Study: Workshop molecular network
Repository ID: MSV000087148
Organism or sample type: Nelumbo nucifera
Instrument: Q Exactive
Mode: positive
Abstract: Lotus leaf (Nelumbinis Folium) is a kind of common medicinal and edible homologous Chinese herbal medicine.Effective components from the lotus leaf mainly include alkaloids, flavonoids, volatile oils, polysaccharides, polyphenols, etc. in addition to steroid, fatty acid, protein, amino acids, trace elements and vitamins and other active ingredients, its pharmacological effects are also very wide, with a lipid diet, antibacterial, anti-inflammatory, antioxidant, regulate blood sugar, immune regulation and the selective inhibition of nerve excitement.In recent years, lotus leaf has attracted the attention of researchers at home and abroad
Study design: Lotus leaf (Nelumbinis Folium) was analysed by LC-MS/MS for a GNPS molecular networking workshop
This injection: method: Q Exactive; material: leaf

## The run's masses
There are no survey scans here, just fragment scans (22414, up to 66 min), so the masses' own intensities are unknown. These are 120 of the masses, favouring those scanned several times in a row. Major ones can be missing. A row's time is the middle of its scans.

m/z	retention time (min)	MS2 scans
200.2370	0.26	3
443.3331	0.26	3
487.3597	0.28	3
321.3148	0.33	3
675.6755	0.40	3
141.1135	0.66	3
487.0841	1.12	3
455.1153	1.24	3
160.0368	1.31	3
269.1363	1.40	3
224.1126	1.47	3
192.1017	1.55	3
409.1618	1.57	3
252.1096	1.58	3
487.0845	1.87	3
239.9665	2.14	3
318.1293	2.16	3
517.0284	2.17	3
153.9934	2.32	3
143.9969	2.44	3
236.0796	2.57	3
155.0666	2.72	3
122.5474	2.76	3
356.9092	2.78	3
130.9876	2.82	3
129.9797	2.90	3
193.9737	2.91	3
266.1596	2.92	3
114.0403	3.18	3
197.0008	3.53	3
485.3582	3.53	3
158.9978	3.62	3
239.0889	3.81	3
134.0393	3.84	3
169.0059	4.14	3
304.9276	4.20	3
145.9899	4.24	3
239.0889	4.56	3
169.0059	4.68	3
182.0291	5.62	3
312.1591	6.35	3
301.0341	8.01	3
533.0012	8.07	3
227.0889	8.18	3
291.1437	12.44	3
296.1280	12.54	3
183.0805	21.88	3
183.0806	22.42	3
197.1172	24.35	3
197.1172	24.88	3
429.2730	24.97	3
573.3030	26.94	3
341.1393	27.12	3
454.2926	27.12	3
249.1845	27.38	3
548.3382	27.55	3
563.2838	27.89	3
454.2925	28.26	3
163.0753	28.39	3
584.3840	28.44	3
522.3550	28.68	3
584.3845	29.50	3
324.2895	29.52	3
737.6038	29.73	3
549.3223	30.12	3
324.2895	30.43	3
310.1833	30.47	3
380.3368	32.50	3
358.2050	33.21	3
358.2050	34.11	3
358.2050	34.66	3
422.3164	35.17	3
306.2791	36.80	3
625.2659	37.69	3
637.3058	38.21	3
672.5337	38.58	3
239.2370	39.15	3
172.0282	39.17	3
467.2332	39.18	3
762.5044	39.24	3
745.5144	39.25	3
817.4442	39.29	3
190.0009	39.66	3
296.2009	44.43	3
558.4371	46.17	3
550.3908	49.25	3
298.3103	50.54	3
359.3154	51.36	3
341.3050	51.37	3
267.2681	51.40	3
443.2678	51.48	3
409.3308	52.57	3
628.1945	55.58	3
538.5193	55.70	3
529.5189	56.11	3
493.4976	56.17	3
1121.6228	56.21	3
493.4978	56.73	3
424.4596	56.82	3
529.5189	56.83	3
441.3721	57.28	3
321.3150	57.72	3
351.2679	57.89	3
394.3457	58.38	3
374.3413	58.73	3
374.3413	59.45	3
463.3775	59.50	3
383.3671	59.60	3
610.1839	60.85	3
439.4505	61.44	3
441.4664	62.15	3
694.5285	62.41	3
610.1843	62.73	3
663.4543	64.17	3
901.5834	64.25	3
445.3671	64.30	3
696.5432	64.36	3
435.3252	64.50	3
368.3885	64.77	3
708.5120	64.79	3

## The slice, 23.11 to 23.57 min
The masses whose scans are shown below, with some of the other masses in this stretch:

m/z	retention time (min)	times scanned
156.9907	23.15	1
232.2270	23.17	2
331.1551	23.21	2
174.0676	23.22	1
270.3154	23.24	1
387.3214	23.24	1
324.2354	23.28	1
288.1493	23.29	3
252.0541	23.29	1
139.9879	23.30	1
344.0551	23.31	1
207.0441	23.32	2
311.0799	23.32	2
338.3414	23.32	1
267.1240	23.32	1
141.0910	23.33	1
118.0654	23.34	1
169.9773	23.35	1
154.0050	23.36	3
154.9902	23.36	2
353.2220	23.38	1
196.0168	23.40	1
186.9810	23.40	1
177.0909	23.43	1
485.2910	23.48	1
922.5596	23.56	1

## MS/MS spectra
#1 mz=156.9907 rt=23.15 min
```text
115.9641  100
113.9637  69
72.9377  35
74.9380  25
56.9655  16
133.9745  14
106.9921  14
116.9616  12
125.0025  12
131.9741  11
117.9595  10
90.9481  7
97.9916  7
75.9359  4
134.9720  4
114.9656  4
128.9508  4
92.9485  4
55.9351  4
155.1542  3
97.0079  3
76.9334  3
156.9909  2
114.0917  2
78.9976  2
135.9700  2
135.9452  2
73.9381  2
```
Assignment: Likely inorganic or metal-containing ion.

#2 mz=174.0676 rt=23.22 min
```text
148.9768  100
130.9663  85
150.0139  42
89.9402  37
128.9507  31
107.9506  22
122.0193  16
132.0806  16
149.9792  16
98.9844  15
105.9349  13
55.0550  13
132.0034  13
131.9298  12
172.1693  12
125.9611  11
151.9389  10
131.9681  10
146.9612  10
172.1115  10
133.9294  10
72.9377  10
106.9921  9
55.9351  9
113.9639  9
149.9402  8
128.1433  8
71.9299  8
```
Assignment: Unassigned.

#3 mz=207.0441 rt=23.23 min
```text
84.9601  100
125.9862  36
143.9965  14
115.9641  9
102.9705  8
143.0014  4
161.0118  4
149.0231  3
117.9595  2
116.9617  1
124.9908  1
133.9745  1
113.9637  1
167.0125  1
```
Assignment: Likely inorganic or metal-containing ion.

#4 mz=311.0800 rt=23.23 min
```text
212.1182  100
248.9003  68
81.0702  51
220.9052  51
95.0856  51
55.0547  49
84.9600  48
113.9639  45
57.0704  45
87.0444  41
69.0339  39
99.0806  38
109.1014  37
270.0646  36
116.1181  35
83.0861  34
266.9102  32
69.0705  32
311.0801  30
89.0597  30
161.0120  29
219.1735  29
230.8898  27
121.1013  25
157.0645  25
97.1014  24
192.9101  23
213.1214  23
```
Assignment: Low-mass fragments fit 157.0645 C11H9O+, 121.1013 C9H13+, 109.1014 C8H13+, 99.0806 C6H11O+, 97.1014 C7H13+, 95.0856 C7H11+, 89.0597 C4H9O2+, 87.0444 C4H7O2+, 81.0702 C6H9+, 69.0339 C4H5O+, 57.0704 C4H9+, 55.0547 C4H7+.

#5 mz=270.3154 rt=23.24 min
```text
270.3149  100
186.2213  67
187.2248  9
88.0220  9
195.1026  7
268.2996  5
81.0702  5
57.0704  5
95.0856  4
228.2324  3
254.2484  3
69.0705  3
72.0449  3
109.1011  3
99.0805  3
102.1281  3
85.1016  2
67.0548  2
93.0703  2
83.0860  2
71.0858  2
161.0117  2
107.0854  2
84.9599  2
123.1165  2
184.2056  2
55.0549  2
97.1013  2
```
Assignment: Composition C18H40N+; not identified further. Likely class: Organonitrogen compounds.
Fragment ions:
57.0704 C4H9+
69.0705 C5H9+
186.2213 C12H28N+ loss of C6H12
270.3149 C18H40N+ precursor

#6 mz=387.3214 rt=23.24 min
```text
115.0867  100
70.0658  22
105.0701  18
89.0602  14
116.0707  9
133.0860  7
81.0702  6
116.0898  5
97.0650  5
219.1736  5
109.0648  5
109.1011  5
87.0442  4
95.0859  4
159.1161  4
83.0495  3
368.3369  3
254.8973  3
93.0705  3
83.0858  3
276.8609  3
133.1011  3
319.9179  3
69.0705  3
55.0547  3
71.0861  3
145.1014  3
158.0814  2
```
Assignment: Ion C21H43N2O4+, likely [M+H]+ of C21H42N2O4; structure open. Likely class: Carboxylic acids and derivatives.
Fragment ions:
70.0658 C4H8N+
81.0702 C6H9+
97.0650 C6H9O+
105.0701 C8H9+
109.0648 C7H9O+
109.1011 C8H13+
115.0867 C5H11N2O+
116.0707 C5H10NO2+

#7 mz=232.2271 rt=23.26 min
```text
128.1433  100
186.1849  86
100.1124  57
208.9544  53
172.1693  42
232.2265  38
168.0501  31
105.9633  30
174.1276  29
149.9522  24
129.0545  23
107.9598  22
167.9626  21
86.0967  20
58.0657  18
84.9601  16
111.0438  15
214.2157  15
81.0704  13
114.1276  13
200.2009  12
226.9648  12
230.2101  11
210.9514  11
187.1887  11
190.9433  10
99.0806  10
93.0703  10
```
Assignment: Best ion formula, uncertain: C13H30NO2+.
Fragment ions:
58.0657 C3H8N+ loss of C10H22O2
81.0704 C6H9+
86.0967 C5H12N+ loss of C8H18O2
93.0703 C7H9+
99.0806 C6H11O+
100.1124 C6H14N+ loss of C7H16O2
114.1276 C7H16N+ loss of C6H14O2
128.1433 C8H18N+ loss of C5H12O2
172.1693 C10H22NO+ loss of C3H8O
186.1849 C11H24NO+ loss of C2H6O
200.2009 C12H26NO+ loss of CH4O
232.2265 C13H30NO2+ precursor

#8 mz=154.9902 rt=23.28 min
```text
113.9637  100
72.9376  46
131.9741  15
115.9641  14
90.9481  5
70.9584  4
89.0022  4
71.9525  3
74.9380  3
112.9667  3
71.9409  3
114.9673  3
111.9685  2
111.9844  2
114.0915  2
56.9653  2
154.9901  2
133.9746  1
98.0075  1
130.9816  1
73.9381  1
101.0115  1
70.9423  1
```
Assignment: Likely inorganic or metal-containing ion.

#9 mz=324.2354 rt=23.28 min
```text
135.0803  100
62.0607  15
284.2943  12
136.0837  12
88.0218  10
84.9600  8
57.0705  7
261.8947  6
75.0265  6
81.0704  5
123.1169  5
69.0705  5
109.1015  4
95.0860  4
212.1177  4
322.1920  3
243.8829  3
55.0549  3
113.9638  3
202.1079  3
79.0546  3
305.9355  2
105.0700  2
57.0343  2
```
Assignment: Ranked ion formulas (unconfirmed): C19H34NOS+, score 0.60. The first would be C19H33NOS as [M+H]+. If C19H34NOS+: assigned ions: 135.0803 C9H11O+, 123.1169 C9H15+, 109.1015 C8H13+, 95.0860 C7H11+, 88.0218 C3H6NS+, 81.0704 C6H9+, 75.0265 C3H7S+, 69.0705 C5H9+, 62.0607 C2H8NO+, 57.0705 C4H9+.

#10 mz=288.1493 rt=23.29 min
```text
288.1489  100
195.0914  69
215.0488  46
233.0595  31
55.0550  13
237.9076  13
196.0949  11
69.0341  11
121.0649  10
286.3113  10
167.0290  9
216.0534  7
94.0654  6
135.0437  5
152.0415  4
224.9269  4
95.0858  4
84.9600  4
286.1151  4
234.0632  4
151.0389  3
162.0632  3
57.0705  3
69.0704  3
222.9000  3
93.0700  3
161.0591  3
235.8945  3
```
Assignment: [M+H]+ of C19H17N3; a weak lead is C.I. Basic Red 9, N=C1C=CC(=C(c2ccc(N)cc2)c2ccc(N)cc2)C=C1 or something close to it.

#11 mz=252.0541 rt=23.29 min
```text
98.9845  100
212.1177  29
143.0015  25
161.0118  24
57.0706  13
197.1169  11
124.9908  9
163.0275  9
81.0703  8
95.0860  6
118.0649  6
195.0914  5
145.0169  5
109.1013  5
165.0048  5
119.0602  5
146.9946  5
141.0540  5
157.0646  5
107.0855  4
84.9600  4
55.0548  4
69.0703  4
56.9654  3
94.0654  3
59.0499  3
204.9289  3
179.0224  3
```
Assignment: Low-mass fragments fit 118.0649 C8H8N+, 95.0860 C7H11+, 81.0703 C6H9+.

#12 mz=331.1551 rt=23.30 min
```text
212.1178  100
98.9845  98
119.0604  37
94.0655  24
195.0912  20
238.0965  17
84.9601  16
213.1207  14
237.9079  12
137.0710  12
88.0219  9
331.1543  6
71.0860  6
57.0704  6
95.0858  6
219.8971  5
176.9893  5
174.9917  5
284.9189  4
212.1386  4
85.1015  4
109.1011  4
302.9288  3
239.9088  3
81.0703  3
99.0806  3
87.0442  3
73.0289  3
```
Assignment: Best ion formula, uncertain: C20H19N4O+. Likely class: Benzene and substituted derivatives.
Fragment ions:
57.0704 C4H9+
71.0860 C5H11+
94.0655 C6H8N+
95.0858 C7H11+
119.0604 C7H7N2+
137.0710 C7H9N2O+ loss of C13H10N2
195.0912 C13H11N2+ loss of C7H8N2O
212.1178 C13H14N3+ loss of C7H5NO
331.1543 C20H19N4O+ precursor
Chance of each structure for C20H18N4O [M+H]+:
1-(N,N'-diphenylcarbamimidoyl)-3-phenylurea, O=C(NC(=Nc1ccccc1)Nc1ccccc1)Nc1ccccc1 0.34
none of these 0.66

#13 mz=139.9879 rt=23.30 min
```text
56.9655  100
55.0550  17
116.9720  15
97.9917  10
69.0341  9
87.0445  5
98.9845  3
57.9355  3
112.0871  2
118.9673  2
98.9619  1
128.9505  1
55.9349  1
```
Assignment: Likely inorganic or metal-containing ion.

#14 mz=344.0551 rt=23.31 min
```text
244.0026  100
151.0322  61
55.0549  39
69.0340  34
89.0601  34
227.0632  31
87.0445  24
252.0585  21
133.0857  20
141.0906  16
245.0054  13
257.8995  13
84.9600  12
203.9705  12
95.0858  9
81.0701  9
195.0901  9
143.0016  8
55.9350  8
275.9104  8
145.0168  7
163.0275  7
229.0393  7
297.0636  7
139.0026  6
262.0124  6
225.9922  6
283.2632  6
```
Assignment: Low-mass fragments fit 133.0857 C6H13O3+, 95.0858 C7H11+, 89.0601 C4H9O2+, 87.0445 C4H7O2+, 81.0701 C6H9+, 69.0340 C4H5O+.

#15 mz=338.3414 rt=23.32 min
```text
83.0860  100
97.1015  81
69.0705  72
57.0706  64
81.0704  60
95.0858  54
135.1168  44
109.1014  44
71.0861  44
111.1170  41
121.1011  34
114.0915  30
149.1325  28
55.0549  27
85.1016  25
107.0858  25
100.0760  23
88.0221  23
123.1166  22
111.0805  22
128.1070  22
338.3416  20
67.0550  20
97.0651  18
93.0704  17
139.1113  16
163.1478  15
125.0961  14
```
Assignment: Ion C22H44NO+, likely [M+H]+ of C22H43NO; structure open. Likely class: Fatty Acyls.
Fragment ions:
55.0549 C4H7+
57.0706 C4H9+
67.0550 C5H7+
69.0705 C5H9+
71.0861 C5H11+
81.0704 C6H9+
83.0860 C6H11+
85.1016 C6H13+
93.0704 C7H9+
95.0858 C7H11+
97.0651 C6H9O+
97.1015 C7H13+
100.0760 C5H10NO+
107.0858 C8H11+
109.1014 C8H13+
111.0805 C7H11O+
111.1170 C8H15+
114.0915 C6H12NO+
121.1011 C9H13+
123.1166 C9H15+
125.0961 C8H13O+
128.1070 C7H14NO+
135.1168 C10H15+
139.1113 C9H15O+ loss of C13H29N
149.1325 C11H17+
163.1478 C12H19+
338.3416 C22H44NO+ precursor

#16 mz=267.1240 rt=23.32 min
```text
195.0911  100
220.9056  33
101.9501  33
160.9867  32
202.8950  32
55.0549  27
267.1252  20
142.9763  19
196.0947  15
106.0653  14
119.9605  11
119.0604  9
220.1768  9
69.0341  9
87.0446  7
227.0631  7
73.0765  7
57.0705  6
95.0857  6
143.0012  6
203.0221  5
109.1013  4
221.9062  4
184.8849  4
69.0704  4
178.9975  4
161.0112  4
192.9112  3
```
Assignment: Low-mass fragments fit 119.0604 C7H7N2+, 106.0653 C7H8N+, 95.0857 C7H11+, 87.0446 C4H7O2+, 73.0765 C3H9N2+.

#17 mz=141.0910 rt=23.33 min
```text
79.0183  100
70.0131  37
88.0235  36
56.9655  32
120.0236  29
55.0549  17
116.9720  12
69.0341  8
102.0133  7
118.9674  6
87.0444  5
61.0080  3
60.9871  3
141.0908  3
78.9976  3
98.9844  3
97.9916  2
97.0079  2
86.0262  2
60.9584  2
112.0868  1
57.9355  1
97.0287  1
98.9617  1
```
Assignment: Ion C8H13O2+, likely [M+H]+ of C8H12O2; structure open. Some main peaks are unassigned, so the spectrum may be mixed.

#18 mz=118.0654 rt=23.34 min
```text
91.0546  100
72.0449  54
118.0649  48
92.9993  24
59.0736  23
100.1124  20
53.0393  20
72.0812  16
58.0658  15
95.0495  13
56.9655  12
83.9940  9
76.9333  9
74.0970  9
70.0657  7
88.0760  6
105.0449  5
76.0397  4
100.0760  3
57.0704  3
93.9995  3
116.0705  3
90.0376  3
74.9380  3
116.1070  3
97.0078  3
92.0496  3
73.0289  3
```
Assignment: Composition C8H8N+; not identified further.

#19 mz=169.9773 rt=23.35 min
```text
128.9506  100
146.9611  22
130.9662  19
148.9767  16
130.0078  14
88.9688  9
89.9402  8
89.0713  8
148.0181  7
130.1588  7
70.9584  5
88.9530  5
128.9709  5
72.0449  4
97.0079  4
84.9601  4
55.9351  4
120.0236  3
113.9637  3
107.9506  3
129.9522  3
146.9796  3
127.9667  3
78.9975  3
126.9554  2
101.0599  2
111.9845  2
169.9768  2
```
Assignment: Likely inorganic or metal-containing ion.

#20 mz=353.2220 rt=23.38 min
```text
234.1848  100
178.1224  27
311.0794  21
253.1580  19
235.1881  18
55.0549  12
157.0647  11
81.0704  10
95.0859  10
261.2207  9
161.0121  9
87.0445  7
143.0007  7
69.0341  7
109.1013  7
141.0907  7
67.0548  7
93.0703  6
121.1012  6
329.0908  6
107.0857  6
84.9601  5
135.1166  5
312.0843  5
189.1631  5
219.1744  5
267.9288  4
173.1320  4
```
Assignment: Low-mass fragments fit 157.0647 C11H9O+, 141.0907 C8H13O2+, 135.1166 C10H15+, 121.1012 C9H13+, 109.1013 C8H13+, 107.0857 C8H11+, 95.0859 C7H11+, 93.0703 C7H9+, 87.0445 C4H7O2+, 81.0704 C6H9+.

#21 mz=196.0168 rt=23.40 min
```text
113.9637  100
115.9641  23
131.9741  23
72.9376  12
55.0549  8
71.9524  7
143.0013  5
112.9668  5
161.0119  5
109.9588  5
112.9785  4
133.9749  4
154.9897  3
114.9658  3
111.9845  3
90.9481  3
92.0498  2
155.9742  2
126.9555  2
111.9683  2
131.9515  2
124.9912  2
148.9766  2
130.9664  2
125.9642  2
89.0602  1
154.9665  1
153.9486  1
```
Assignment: Likely inorganic or metal-containing ion.

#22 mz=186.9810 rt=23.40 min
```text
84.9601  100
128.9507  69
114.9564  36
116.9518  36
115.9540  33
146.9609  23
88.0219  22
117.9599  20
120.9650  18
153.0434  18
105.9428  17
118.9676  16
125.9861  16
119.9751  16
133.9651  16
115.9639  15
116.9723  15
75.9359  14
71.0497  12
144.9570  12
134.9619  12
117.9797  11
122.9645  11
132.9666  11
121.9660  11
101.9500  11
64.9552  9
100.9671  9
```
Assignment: Likely inorganic or metal-containing ion.

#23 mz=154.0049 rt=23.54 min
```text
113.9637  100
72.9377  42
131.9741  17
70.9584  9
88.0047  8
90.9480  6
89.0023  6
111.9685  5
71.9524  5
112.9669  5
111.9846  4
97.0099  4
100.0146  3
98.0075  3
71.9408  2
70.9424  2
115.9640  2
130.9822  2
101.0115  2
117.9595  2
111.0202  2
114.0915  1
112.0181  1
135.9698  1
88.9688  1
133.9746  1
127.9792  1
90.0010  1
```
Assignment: Likely inorganic or metal-containing ion.

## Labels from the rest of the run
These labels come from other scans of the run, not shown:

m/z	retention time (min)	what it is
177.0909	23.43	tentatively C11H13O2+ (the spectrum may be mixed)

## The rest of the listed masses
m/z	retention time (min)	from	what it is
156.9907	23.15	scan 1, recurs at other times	probably an inorganic or metal-containing ion (perhaps background, or a peak's tail)
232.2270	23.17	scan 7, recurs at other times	tentatively C13H30NO2+ (perhaps background, or a peak's tail)
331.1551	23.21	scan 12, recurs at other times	tentatively C20H19N4O+ (perhaps background, or a peak's tail)
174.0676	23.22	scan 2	no label
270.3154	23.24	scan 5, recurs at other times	C18H40N+ (perhaps background, or a peak's tail)
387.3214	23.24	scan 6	probably C21H42N2O4 [M+H]+
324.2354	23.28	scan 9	no label
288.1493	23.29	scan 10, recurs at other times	tentatively C.I. Basic Red 9 or an isomer, C19H17N3 [M+H]+, usually a lab contaminant (perhaps background, or a peak's tail)
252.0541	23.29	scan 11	no label
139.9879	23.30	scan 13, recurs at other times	probably an inorganic or metal-containing ion (perhaps background, or a peak's tail)
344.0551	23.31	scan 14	no label
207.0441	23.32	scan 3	probably an inorganic or metal-containing ion
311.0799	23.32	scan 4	no label
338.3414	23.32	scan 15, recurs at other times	probably C22H43NO [M+H]+ (perhaps background, or a peak's tail)
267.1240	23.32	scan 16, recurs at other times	no label (perhaps background, or a peak's tail)
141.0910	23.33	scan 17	probably C8H12O2 [M+H]+ (the spectrum may be mixed)
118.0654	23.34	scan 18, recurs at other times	probably C8H8N+ (perhaps background, or a peak's tail)
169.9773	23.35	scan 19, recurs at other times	probably an inorganic or metal-containing ion (perhaps background, or a peak's tail)
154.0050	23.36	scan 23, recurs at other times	probably an inorganic or metal-containing ion (perhaps background, or a peak's tail)
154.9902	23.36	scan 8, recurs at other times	probably an inorganic or metal-containing ion (perhaps background, or a peak's tail)
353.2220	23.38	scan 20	no label
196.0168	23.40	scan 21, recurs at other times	probably an inorganic or metal-containing ion (perhaps background, or a peak's tail)
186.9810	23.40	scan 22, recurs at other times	probably an inorganic or metal-containing ion (perhaps background, or a peak's tail)
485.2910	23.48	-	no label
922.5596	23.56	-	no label